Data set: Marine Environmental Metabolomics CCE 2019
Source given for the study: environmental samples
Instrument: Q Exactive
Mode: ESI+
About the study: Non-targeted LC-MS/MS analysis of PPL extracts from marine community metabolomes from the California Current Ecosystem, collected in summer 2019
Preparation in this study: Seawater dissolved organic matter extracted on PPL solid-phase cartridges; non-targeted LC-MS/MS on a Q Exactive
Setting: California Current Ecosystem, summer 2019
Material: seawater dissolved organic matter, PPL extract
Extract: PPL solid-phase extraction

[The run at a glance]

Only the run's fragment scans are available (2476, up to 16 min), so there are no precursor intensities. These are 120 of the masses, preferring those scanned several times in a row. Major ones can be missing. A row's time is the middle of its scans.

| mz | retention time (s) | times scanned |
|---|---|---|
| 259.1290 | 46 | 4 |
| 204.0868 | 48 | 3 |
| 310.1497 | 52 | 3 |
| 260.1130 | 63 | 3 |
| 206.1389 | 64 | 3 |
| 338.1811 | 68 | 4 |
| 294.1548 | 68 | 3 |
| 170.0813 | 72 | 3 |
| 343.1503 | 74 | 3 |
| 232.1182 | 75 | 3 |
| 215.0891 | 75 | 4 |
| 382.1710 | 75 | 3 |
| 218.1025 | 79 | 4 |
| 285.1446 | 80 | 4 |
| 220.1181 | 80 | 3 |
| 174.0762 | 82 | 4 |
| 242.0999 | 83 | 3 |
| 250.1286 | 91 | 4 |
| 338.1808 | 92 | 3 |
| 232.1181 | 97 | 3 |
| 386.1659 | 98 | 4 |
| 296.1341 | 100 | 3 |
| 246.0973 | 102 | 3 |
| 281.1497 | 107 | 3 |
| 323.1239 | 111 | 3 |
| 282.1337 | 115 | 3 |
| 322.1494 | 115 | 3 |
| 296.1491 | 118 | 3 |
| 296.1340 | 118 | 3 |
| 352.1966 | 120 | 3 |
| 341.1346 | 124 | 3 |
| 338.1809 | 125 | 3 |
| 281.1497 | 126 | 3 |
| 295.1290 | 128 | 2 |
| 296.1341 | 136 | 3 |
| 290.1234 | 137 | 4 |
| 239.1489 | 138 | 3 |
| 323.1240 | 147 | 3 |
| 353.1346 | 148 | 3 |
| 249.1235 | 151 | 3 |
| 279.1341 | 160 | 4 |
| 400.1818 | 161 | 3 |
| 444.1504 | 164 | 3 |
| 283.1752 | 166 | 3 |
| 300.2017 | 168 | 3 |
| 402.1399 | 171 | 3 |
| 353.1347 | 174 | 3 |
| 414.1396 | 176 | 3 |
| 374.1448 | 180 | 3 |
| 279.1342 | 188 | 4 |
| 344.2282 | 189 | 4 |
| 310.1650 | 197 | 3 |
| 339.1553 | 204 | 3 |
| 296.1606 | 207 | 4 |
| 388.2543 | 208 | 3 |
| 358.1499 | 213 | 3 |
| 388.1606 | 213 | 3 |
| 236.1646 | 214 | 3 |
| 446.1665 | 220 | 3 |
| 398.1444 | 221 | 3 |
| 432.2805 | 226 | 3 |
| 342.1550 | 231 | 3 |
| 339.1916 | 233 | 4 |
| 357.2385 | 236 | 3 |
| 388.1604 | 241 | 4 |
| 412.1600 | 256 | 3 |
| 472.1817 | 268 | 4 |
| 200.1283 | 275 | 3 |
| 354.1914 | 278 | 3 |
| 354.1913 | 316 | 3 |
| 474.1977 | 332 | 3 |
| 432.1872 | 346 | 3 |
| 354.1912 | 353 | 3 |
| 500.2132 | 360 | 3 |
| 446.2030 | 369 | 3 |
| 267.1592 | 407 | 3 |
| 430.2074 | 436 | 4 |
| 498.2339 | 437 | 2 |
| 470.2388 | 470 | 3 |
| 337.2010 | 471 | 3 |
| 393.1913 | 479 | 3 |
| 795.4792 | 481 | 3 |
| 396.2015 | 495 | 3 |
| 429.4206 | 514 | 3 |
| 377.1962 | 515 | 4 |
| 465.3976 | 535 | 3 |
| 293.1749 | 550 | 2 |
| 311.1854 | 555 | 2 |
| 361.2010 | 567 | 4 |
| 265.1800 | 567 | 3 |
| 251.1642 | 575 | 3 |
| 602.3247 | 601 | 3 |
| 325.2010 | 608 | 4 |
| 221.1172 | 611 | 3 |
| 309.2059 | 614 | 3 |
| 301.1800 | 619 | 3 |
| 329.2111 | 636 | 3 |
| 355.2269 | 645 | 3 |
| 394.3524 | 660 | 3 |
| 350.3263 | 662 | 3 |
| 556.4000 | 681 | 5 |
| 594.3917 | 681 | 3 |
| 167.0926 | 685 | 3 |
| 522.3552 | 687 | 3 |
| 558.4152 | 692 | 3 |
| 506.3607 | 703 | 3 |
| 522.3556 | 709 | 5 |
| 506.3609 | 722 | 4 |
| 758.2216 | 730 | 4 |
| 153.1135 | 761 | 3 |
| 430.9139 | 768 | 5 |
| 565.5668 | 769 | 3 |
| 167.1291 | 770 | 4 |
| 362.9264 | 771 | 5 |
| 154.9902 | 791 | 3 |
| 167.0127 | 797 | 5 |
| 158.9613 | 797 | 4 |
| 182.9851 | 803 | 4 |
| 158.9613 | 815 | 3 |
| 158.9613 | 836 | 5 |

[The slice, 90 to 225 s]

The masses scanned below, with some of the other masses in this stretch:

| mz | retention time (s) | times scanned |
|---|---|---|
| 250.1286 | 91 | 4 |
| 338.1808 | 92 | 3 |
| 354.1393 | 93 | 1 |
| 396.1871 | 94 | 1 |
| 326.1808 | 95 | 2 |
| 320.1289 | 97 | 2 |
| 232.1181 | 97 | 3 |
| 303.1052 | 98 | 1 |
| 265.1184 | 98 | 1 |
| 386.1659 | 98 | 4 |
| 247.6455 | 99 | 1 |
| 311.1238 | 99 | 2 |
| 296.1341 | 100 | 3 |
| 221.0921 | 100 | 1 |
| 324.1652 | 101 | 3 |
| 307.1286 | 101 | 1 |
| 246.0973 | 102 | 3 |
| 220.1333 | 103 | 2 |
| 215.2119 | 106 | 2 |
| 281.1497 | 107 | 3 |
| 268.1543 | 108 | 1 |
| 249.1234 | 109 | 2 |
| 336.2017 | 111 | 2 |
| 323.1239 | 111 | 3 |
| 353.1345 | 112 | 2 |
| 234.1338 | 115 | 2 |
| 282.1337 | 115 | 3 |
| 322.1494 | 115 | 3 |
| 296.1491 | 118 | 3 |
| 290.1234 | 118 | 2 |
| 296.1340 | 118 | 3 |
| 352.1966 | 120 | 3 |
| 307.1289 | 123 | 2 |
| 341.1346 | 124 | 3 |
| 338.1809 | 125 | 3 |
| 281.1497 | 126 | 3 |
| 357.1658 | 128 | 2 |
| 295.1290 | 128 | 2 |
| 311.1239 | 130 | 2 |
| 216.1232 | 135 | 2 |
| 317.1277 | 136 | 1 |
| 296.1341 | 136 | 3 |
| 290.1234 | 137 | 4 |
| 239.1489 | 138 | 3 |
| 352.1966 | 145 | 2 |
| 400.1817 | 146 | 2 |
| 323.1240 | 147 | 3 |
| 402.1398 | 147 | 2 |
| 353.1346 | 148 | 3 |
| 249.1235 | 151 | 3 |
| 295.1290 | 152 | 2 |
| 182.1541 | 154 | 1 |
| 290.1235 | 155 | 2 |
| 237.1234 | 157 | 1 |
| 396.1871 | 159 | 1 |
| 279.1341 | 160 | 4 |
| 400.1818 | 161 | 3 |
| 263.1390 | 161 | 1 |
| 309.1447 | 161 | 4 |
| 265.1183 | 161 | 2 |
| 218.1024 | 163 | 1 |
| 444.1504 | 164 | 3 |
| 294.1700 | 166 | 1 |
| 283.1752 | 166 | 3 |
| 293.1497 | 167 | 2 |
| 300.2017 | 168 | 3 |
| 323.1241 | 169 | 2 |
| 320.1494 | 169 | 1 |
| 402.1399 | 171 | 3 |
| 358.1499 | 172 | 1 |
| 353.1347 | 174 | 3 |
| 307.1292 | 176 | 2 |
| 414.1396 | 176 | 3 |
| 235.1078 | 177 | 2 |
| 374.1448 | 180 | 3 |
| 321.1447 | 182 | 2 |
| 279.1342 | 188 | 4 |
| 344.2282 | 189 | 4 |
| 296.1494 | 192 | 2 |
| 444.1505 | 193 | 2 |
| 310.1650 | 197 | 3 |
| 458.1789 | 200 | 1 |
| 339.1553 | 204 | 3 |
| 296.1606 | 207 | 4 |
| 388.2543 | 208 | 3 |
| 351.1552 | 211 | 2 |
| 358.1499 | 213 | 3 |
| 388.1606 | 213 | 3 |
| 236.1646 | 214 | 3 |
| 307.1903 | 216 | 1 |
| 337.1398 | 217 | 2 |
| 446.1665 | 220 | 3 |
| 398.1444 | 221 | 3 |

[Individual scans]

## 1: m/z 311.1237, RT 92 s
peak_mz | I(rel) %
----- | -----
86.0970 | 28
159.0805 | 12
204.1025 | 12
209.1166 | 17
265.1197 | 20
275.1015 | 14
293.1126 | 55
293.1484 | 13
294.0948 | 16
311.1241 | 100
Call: Ion C14H19N2O6+, likely [M+H]+ of C14H18N2O6; structure open. (p = 0.80).
Annotated peaks:
- 86.0970 = C5H12N+
- 159.0805 = C11H11O+
- 204.1025 = C12H14NO2+
- 265.1197 = C13H17N2O4+ (CH2O2 lost)
- 311.1241 = precursor

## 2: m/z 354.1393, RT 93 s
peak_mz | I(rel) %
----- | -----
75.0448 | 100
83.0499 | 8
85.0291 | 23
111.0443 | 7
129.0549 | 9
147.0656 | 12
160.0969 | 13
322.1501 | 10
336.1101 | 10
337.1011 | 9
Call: Ion C13H24NO10+, likely [M+NH4]+ of C13H20O10; structure open. (p = 0.89).
Annotated peaks:
- 75.0448 = C3H7O2+
- 83.0499 = C5H7O+
- 85.0291 = C4H5O2+
- 111.0443 = C6H7O2+
- 129.0549 = C6H9O3+
- 147.0656 = C6H11O4+
- 160.0969 = C7H14NO3+

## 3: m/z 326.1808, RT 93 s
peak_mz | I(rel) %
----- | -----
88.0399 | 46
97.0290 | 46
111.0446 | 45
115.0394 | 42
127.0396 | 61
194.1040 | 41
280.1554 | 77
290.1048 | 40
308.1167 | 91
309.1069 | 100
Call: Tentative composition C13H28NO8+. This ion alone may not settle the call.

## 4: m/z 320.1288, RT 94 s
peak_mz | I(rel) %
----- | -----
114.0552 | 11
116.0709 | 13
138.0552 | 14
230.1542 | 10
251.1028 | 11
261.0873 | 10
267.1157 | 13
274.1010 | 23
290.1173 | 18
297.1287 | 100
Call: Small ions: 138.0552 C7H8NO2+, 116.0709 C5H10NO2+, 114.0552 C5H8NO2+. Formula: undetermined. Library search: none.

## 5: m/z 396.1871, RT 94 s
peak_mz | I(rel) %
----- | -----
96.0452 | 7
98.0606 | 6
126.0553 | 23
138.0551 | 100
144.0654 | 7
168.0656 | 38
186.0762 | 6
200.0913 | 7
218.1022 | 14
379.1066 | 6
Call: Tentatively COC1OC(C)C(OC2OC(CO)C(O)C(OC)C2NC(C)=O)C(O)C1O or a related isomer (C16H29NO10, [M+H]+). (p = 0.51).
Annotated peaks:
- 96.0452 = C5H6NO+
- 98.0606 = C5H8NO+
- 126.0553 = C6H8NO2+
- 138.0551 = C7H8NO2+
- 144.0654 = C6H10NO3+
- 168.0656 = C8H10NO3+
- 186.0762 = C8H12NO4+
- 200.0913 = C9H14NO4+
- 218.1022 = C9H16NO5+

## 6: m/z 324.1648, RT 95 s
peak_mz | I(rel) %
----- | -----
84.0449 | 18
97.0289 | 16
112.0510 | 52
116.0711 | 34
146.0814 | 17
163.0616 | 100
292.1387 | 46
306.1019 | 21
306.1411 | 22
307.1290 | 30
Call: Tentative composition C13H26NO8+. A better scan would help confirm this.

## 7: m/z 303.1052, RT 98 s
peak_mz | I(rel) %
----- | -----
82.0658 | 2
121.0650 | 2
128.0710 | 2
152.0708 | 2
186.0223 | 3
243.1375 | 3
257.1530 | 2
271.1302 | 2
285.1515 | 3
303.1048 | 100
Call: Tentative composition C11H20NaO8+. This ion alone may not settle the call.

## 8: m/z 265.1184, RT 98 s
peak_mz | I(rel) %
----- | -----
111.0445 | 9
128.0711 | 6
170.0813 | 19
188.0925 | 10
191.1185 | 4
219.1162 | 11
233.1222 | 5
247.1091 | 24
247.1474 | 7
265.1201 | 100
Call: Ion C13H17N2O4+, likely [M+H]+ of C13H16N2O4; structure open. (p = 0.84).
Structure candidates for C13H16N2O4 [M+H]+, most likely first:
- Phenylacetylglutamine, NC(=O)CCC(NC(=O)Cc1ccccc1)C(=O)O: 0.45
- something else: 0.55
Annotated peaks:
- 111.0445 = C6H7O2+
- 128.0711 = C6H10NO2+
- 170.0813 = C8H12NO3+ (C5H5NO lost)
- 188.0925 = C8H14NO4+ (C5H3N lost)
- 191.1185 = C11H15N2O+ (C2H2O3 lost)
- 247.1091 = C13H15N2O3+ (H2O lost)
- 265.1201 = precursor

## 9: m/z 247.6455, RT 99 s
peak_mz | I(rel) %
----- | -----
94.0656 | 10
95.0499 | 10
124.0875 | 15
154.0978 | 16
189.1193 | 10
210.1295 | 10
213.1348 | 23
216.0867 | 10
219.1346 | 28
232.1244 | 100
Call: Formula: undetermined. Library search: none.

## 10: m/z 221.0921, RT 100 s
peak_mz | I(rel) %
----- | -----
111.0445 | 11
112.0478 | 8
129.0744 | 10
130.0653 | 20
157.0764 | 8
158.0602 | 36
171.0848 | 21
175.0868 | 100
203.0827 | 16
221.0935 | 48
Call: Tentatively Oxindolylalanine, NC(CC1C(=O)Nc2ccccc21)C(=O)O or a related isomer (C11H12N2O3, [M+H]+). (p = 0.51).
Structure candidates for C11H12N2O3 [M+H]+, most likely first:
- Oxindolylalanine, NC(CC1C(=O)Nc2ccccc21)C(=O)O: 0.35
- something else: 0.65
Annotated peaks:
- 111.0445 = C6H7O2+
- 130.0653 = C9H8N+ (C2H5NO3 lost)
- 157.0764 = C10H9N2+ (CH2O2 + H2O lost)
- 158.0602 = C10H8NO+ (CH5NO2 lost)
- 175.0868 = C10H11N2O+ (CH2O2 lost)
- 203.0827 = C11H11N2O2+ (H2O lost)
- 221.0935 = precursor

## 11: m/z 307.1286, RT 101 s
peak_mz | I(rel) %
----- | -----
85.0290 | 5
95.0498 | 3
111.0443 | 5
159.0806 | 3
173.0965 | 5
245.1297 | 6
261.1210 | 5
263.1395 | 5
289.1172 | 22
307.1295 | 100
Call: Ion C15H19N2O5+, likely [M+H]+ of C15H18N2O5; structure open. A better scan would help confirm this. (p = 0.71).
Annotated peaks:
- 85.0290 = C4H5O2+
- 95.0498 = C6H7O+
- 111.0443 = C6H7O2+
- 159.0806 = C11H11O+
- 173.0965 = C12H13O+
- 245.1297 = C14H17N2O2+ (CH2O3 lost)
- 263.1395 = C14H19N2O3+ (CO2 lost)
- 307.1295 = precursor

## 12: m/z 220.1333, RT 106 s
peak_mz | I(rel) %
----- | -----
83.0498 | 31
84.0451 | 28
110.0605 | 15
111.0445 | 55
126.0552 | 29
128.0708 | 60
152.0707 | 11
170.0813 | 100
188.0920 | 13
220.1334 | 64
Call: Ion C13H18NO2+, likely [M+H]+ of C13H17NO2; structure open. (p = 0.78).
Annotated peaks:
- 83.0498 = C5H7O+
- 84.0451 = C4H6NO+
- 110.0605 = C6H8NO+
- 111.0445 = C6H7O2+
- 126.0552 = C6H8NO2+ (C7H10 lost)
- 128.0708 = C6H10NO2+ (C7H8 lost)
- 152.0707 = C8H10NO2+ (C5H8 lost)
- 220.1334 = precursor

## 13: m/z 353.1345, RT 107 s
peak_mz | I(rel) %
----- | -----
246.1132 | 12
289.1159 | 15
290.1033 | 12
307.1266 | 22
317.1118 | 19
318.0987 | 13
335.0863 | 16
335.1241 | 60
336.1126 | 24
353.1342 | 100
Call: Tentative composition C16H21N2O7+. (p = 0.87).
Annotated peaks:
- 246.1132 = C14H16NO3+
- 289.1159 = C12H19NO7+•
- 290.1033 = C15H16NO5+ (CH5NO2 lost)
- 318.0987 = C16H16NO6+ (H2O + NH3 lost)
- 335.1241 = C16H19N2O6+ (H2O lost)
- 353.1342 = precursor

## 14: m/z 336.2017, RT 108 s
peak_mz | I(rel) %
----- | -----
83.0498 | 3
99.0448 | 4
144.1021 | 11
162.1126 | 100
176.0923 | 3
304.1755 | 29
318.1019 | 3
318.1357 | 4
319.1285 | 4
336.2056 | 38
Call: Ion C15H30NO7+, likely [M+H]+ of C15H29NO7; structure open. (p = 0.71).
Annotated peaks:
- 99.0448 = C5H7O2+
- 144.1021 = C7H14NO2+
- 162.1126 = C7H16NO3+
- 304.1755 = C14H26NO6+ (CH4O lost)
- 336.2056 = precursor

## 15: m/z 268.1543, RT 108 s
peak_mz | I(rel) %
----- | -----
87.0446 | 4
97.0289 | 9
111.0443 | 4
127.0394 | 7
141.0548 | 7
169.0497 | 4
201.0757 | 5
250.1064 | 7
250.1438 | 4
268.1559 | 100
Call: Precursor loses H2O to 250.1438. Small ions: 141.0548 C7H9O3+, 127.0394 C6H7O3+, 111.0443 C6H7O2+, 97.0289 C5H5O2+, 87.0446 C4H7O2+. Formula: undetermined. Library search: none.

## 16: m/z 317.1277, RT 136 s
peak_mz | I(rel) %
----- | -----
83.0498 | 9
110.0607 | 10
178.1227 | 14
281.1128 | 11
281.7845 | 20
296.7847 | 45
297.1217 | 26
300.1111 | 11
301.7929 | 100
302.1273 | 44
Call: Precursor loses HF to 297.1217. Small ions: 110.0607 C6H8NO+, 83.0498 C5H7O+. Formula: undetermined. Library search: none.

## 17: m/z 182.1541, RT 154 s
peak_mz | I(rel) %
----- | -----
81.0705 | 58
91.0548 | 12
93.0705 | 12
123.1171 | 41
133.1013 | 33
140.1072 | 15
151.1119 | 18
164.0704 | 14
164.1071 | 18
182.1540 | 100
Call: Ion C11H20NO+, likely [M+H]+ of C11H19NO; structure open. (p = 0.86).
Annotated peaks:
- 81.0705 = C6H9+
- 91.0548 = C7H7+
- 93.0705 = C7H9+ (C4H11NO lost)
- 123.1171 = C9H15+ (C2H5NO lost)
- 133.1013 = C10H13+
- 140.1072 = C8H14NO+ (C3H6 lost)
- 151.1119 = C10H15O+ (CH5N lost)
- 182.1540 = precursor

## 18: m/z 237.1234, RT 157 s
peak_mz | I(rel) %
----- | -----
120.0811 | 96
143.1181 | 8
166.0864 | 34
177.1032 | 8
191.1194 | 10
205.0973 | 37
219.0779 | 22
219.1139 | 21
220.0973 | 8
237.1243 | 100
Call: Ion formula C12H17N2O3+; adduct and structure open. (p = 1.00).
Annotated peaks:
- 120.0811 = C8H10N+
- 166.0864 = C9H12NO2+ (C3H5NO lost)
- 177.1032 = C10H13N2O+ (C2H4O2 lost)
- 191.1194 = C11H15N2O+ (CH2O2 lost)
- 205.0973 = C11H13N2O2+ (CH4O lost)
- 219.1139 = C12H15N2O2+ (H2O lost)
- 220.0973 = C12H14NO3+ (NH3 lost)
- 237.1243 = precursor

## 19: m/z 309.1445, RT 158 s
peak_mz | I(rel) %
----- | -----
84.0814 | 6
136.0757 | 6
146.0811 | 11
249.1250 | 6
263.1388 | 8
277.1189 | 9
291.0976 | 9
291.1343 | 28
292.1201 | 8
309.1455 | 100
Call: Ion formula C15H21N2O5+; adduct and structure open. (p = 0.99).
Annotated peaks:
- 84.0814 = C5H10N+
- 136.0757 = C8H10NO+
- 146.0811 = C6H12NO3+
- 249.1250 = C13H17N2O3+ (C2H4O2 lost)
- 263.1388 = C14H19N2O3+ (CH2O2 lost)
- 277.1189 = C14H17N2O4+ (CH4O lost)
- 291.1343 = C15H19N2O4+ (H2O lost)
- 309.1455 = precursor

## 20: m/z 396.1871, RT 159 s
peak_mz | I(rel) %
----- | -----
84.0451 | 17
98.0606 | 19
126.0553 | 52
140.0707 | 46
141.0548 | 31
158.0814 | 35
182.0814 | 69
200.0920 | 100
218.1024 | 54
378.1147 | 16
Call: Ion C16H30NO10+, likely [M+H]+ of C16H29NO10; structure open. (p = 0.96). Class: Organooxygen compounds.
Annotated peaks:
- 84.0451 = C4H6NO+
- 98.0606 = C5H8NO+
- 126.0553 = C6H8NO2+
- 140.0707 = C7H10NO2+
- 141.0548 = C7H9O3+
- 158.0814 = C7H12NO3+
- 182.0814 = C9H12NO3+
- 200.0920 = C9H14NO4+
- 218.1024 = C9H16NO5+

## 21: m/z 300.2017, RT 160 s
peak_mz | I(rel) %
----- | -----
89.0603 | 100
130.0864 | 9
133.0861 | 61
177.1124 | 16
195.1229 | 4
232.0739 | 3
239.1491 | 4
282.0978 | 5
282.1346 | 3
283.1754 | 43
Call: C12H26O7, seen as [M+NH4]+; assigned to Hexaethylene glycol, OCCOCCOCCOCCOCCOCCO. (p = 0.93).
Structure candidates for C12H26O7 [M+NH4]+, most likely first:
- Hexaethylene glycol, OCCOCCOCCOCCOCCOCCO: 0.93
- something else: 0.07
Annotated peaks:
- 89.0603 = C4H9O2+
- 133.0861 = C6H13O3+
- 283.1754 = C12H27O7+ (NH3 lost)

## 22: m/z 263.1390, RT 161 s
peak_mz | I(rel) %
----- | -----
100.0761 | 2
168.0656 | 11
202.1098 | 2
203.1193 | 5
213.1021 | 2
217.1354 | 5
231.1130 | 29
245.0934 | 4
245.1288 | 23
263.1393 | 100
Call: Ion formula C14H19N2O3+; adduct and structure open. (p = 1.00).
Annotated peaks:
- 100.0761 = C5H10NO+
- 168.0656 = C8H10NO3+ (C6H9N lost)
- 203.1193 = C12H15N2O+ (C2H4O2 lost)
- 213.1021 = C13H13N2O+
- 231.1130 = C13H15N2O2+ (CH4O lost)
- 245.1288 = C14H17N2O2+ (H2O lost)
- 263.1393 = precursor

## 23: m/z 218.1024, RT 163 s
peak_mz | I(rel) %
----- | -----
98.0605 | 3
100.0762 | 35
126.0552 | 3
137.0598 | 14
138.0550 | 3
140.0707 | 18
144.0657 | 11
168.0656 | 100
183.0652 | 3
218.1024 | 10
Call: Ion formula C9H16NO5+; adduct and structure open. (p = 1.00).
Annotated peaks:
- 100.0762 = C5H10NO+
- 137.0598 = C8H9O2+
- 140.0707 = C7H10NO2+ (C2H6O3 lost)
- 144.0657 = C6H10NO3+ (C3H6O2 lost)
- 168.0656 = C8H10NO3+
- 218.1024 = precursor

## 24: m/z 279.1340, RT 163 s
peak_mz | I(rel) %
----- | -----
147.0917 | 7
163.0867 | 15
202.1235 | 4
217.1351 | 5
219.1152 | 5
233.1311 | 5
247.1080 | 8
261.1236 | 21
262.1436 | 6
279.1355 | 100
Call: Ion formula C14H19N2O4+; adduct and structure open. (p = 0.95).
Annotated peaks:
- 147.0917 = C9H11N2+
- 163.0867 = C9H11N2O+
- 202.1235 = C13H16NO+ (CH3NO3 lost)
- 217.1351 = C13H17N2O+ (CH2O3 lost)
- 247.1080 = C13H15N2O3+ (CH4O lost)
- 261.1236 = C14H17N2O3+ (H2O lost)
- 279.1355 = precursor

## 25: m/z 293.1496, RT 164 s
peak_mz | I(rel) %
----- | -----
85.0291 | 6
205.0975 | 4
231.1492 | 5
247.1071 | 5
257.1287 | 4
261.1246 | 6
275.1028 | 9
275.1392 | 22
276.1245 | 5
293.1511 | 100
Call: Ion formula C15H21N2O4+; adduct and structure open. (p = 0.97).
Annotated peaks:
- 85.0291 = C4H5O2+
- 205.0975 = C11H13N2O2+ (C4H8O2 lost)
- 231.1492 = C14H19N2O+ (CH2O3 lost)
- 257.1287 = C15H17N2O2+ (2 H2O lost)
- 261.1246 = C14H17N2O3+ (CH4O lost)
- 275.1392 = C15H19N2O3+ (H2O lost)
- 276.1245 = C15H18NO4+ (NH3 lost)
- 293.1511 = precursor

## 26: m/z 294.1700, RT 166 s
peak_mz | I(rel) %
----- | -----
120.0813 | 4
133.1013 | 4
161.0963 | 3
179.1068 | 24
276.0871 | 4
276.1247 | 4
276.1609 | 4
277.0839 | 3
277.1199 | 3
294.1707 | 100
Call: Ion formula C16H24NO4+; adduct and structure open. (p = 0.99).
Annotated peaks:
- 120.0813 = C8H10N+
- 133.1013 = C10H13+
- 161.0963 = C11H13O+
- 179.1068 = C11H15O2+
- 276.1609 = C16H22NO3+ (H2O lost)
- 294.1707 = precursor

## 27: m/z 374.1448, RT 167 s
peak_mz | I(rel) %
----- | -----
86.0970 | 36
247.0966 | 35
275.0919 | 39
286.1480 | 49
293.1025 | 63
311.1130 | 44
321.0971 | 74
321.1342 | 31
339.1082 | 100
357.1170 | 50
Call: Ion formula C16H24NO9+; adduct and structure open. (p = 1.00).
Annotated peaks:
- 247.0966 = C14H15O4+
- 275.0919 = C15H15O5+
- 293.1025 = C15H17O6+
- 311.1130 = C15H19O7+ (CH5NO2 lost)
- 321.0971 = C16H17O7+ (2 H2O + NH3 lost)
- 339.1082 = C16H19O8+ (H2O + NH3 lost)

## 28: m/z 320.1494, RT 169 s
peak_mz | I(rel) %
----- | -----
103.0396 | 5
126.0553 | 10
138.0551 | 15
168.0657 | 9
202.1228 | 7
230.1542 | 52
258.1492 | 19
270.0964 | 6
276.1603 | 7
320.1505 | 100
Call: Tentative composition C17H22NO5+. (p = 0.75).
Annotated peaks:
- 103.0396 = C4H7O3+
- 126.0553 = C6H8NO2+
- 138.0551 = C7H8NO2+
- 168.0657 = C8H10NO3+
- 202.1228 = C13H16NO+
- 230.1542 = C15H20NO+ (C2H2O4 lost)
- 258.1492 = C16H20NO2+ (CH2O3 lost)
- 276.1603 = C16H22NO3+ (CO2 lost)
- 320.1505 = precursor

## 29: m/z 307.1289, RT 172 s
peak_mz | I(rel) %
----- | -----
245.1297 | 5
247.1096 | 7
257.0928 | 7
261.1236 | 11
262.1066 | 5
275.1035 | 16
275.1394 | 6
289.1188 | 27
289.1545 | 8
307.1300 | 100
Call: Tentative composition C15H19N2O5+. (p = 0.85).
Annotated peaks:
- 245.1297 = C14H17N2O2+ (CH2O3 lost)
- 257.0928 = C14H13N2O3+
- 261.1236 = C14H17N2O3+ (CH2O2 lost)
- 275.1035 = C14H15N2O4+ (CH4O lost)
- 289.1188 = C15H17N2O4+ (H2O lost)
- 307.1300 = precursor

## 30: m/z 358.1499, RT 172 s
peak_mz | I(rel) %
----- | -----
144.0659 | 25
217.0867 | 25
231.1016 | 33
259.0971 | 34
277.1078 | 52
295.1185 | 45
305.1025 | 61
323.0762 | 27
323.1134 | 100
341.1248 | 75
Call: Ion formula C16H24NO8+; adduct and structure open. (p = 1.00).
Annotated peaks:
- 217.0867 = C13H13O3+
- 231.1016 = C14H15O3+
- 259.0971 = C15H15O4+
- 277.1078 = C15H17O5+
- 295.1185 = C15H19O6+ (CH5NO2 lost)
- 305.1025 = C16H17O6+ (2 H2O + NH3 lost)
- 323.1134 = C16H19O7+ (H2O + NH3 lost)
- 341.1248 = C16H21O8+ (NH3 lost)

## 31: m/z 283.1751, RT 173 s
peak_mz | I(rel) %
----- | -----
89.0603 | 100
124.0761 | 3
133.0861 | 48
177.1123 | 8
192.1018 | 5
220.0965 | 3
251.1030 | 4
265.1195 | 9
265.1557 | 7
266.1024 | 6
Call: This mass peaks at the same time as that of scan 21, and the two masses fit one molecule, C12H26O7, as [M+NH4]+ there and [M+H]+ here. Likely Hexaethylene glycol, OCCOCCOCCOCCOCCOCCO (C12H26O7, [M+H]+). (p = 0.81). Class: Organooxygen compounds.
Structure candidates for C12H26O7 [M+H]+, most likely first:
- Hexaethylene glycol, OCCOCCOCCOCCOCCOCCO: 0.81
- something else: 0.19
Annotated peaks:
- 89.0603 = C4H9O2+
- 133.0861 = C6H13O3+
- 177.1123 = C8H17O4+

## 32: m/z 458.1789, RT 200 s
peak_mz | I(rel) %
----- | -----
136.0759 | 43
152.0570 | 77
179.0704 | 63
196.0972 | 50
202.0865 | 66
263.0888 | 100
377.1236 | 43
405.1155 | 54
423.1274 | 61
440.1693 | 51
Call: Ion C20H24N7O6+, likely [M+H]+ of C20H23N7O6; structure open. (p = 0.86). Class: Carboxylic acids and derivatives.
Annotated peaks:
- 136.0759 = C8H10NO+
- 152.0570 = C5H6N5O+
- 179.0704 = C10H11O3+
- 196.0972 = C10H14NO3+
- 202.0865 = C12H12NO2+
- 263.0888 = C10H11N6O3+
- 377.1236 = C18H15N7O3+•
- 440.1693 = C20H22N7O5+ (H2O lost)

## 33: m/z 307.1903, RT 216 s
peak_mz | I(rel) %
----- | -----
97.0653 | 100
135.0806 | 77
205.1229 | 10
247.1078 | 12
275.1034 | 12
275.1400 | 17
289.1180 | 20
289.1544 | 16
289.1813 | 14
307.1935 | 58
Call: Precursor loses H2O to 289.1813. Ranked ion formulas (unconfirmed): C18H27O4+, score 0.88. Top candidate: [M+H]+ of C18H26O4. If C18H27O4+: fragments: 289.1813 C18H25O3+, 205.1229 C13H17O2+, 135.0806 C9H11O+, 97.0653 C6H9O+. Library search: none.

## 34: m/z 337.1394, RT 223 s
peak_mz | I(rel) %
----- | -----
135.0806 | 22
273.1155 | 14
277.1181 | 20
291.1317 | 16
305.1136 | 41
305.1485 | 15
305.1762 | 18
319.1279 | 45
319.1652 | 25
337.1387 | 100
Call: Ion formula C16H21N2O6+; adduct and structure open. (p = 0.95).
Annotated peaks:
- 135.0806 = C9H11O+
- 277.1181 = C14H17N2O4+ (C2H4O2 lost)
- 305.1136 = C15H17N2O5+ (CH4O lost)
- 337.1387 = precursor

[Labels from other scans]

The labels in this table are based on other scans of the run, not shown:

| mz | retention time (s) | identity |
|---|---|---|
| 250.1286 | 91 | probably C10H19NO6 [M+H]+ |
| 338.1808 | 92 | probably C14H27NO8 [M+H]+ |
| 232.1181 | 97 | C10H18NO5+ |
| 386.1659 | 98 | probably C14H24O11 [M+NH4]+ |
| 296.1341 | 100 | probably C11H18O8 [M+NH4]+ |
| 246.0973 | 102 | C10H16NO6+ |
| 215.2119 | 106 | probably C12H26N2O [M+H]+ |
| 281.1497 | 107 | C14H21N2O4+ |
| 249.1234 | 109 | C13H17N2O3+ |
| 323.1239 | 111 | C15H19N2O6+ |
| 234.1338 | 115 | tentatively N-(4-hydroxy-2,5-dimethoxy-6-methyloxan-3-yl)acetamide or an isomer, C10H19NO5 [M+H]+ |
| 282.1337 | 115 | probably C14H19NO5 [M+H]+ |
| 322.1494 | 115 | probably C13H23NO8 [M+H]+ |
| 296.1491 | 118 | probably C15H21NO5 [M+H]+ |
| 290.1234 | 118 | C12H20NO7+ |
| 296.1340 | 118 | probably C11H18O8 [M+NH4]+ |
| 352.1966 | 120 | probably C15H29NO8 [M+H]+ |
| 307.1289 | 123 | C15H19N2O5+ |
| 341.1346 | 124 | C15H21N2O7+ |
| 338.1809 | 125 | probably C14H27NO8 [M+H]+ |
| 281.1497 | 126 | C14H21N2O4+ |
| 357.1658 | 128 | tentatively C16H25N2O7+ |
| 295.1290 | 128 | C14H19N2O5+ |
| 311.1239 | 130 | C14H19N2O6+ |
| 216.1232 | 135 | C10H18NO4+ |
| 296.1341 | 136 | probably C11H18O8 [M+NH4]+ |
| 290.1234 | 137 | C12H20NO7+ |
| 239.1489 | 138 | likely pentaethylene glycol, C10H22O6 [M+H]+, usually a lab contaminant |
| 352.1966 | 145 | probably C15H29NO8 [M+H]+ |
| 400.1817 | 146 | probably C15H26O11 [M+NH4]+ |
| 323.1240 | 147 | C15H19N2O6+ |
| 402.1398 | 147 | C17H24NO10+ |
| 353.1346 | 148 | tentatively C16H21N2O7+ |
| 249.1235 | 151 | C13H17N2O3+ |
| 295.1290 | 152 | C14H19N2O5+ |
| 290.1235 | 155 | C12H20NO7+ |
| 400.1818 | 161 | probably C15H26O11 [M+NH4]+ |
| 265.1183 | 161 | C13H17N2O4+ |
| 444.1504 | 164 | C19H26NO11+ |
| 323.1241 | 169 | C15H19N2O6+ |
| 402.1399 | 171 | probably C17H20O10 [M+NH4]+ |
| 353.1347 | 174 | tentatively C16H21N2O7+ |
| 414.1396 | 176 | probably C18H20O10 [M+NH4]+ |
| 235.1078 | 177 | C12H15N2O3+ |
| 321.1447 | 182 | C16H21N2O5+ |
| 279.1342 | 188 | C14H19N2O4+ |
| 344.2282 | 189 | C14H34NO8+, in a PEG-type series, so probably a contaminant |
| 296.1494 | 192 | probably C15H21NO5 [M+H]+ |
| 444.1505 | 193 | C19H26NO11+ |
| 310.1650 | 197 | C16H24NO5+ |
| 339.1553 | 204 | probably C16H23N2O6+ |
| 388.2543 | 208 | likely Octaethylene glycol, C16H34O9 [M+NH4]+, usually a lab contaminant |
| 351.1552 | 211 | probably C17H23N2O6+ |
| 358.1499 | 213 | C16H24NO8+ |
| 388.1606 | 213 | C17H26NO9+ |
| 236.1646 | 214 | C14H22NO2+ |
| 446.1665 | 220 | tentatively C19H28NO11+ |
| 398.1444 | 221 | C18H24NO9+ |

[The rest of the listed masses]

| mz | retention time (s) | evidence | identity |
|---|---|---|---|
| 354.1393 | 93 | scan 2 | probably C13H20O10 [M+NH4]+ |
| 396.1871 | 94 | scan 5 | tentatively COC1OC(C)C(OC2OC(CO)C(O)C(OC)C2NC(C)=O)C(O)C1O or an isomer, C16H29NO10 [M+H]+ |
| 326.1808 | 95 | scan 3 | tentatively C13H28NO8+ |
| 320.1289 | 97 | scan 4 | unknown |
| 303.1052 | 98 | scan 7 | tentatively C11H20NaO8+ |
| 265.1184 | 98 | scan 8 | probably C13H16N2O4 [M+H]+ |
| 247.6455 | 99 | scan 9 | unknown |
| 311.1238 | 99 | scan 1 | probably C14H18N2O6 [M+H]+ |
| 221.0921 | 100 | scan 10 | tentatively Oxindolylalanine or an isomer, C11H12N2O3 [M+H]+ |
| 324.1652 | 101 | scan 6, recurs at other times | tentatively C13H26NO8+ (perhaps background, or a peak's tail) |
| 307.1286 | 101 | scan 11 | probably C15H18N2O5 [M+H]+ |
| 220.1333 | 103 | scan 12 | probably C13H17NO2 [M+H]+ |
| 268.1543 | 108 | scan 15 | unknown |
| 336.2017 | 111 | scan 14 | probably C15H29NO7 [M+H]+ |
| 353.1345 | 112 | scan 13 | tentatively C16H21N2O7+ |
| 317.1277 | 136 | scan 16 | unknown |
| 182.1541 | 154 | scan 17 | probably C11H19NO [M+H]+ |
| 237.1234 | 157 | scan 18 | C12H17N2O3+ |
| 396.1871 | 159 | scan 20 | probably C16H29NO10 [M+H]+ |
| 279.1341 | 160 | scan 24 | C14H19N2O4+ |
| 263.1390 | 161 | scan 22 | C14H19N2O3+ |
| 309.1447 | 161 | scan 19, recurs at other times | C15H21N2O5+ (perhaps background, or a peak's tail) |
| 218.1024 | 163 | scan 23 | C9H16NO5+ |
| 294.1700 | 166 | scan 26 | C16H24NO4+ |
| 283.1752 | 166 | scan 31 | likely Hexaethylene glycol, C12H26O7 [M+H]+, usually a lab contaminant |
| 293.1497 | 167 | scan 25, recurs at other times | C15H21N2O4+ (perhaps background, or a peak's tail) |
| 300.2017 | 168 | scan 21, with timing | probably [M+NH4]+ of the molecule that gives 283.1752 (likely Hexaethylene glycol), usually a lab contaminant |
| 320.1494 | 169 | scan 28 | tentatively C17H22NO5+ |
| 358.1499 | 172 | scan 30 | C16H24NO8+ |
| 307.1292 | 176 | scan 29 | tentatively C15H19N2O5+ |
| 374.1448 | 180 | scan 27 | C16H24NO9+ |
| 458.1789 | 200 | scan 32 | probably C20H23N7O6 [M+H]+ |
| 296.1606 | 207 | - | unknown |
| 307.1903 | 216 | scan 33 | unknown |
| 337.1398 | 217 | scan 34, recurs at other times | C16H21N2O6+ (perhaps background, or a peak's tail) |

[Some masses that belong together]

- At 166 s, 2 masses probably come from one molecule, likely Hexaethylene glycol (C12H26O7), usually a lab contaminant: 283.1752 [M+H]+ and 300.2017 [M+NH4]+.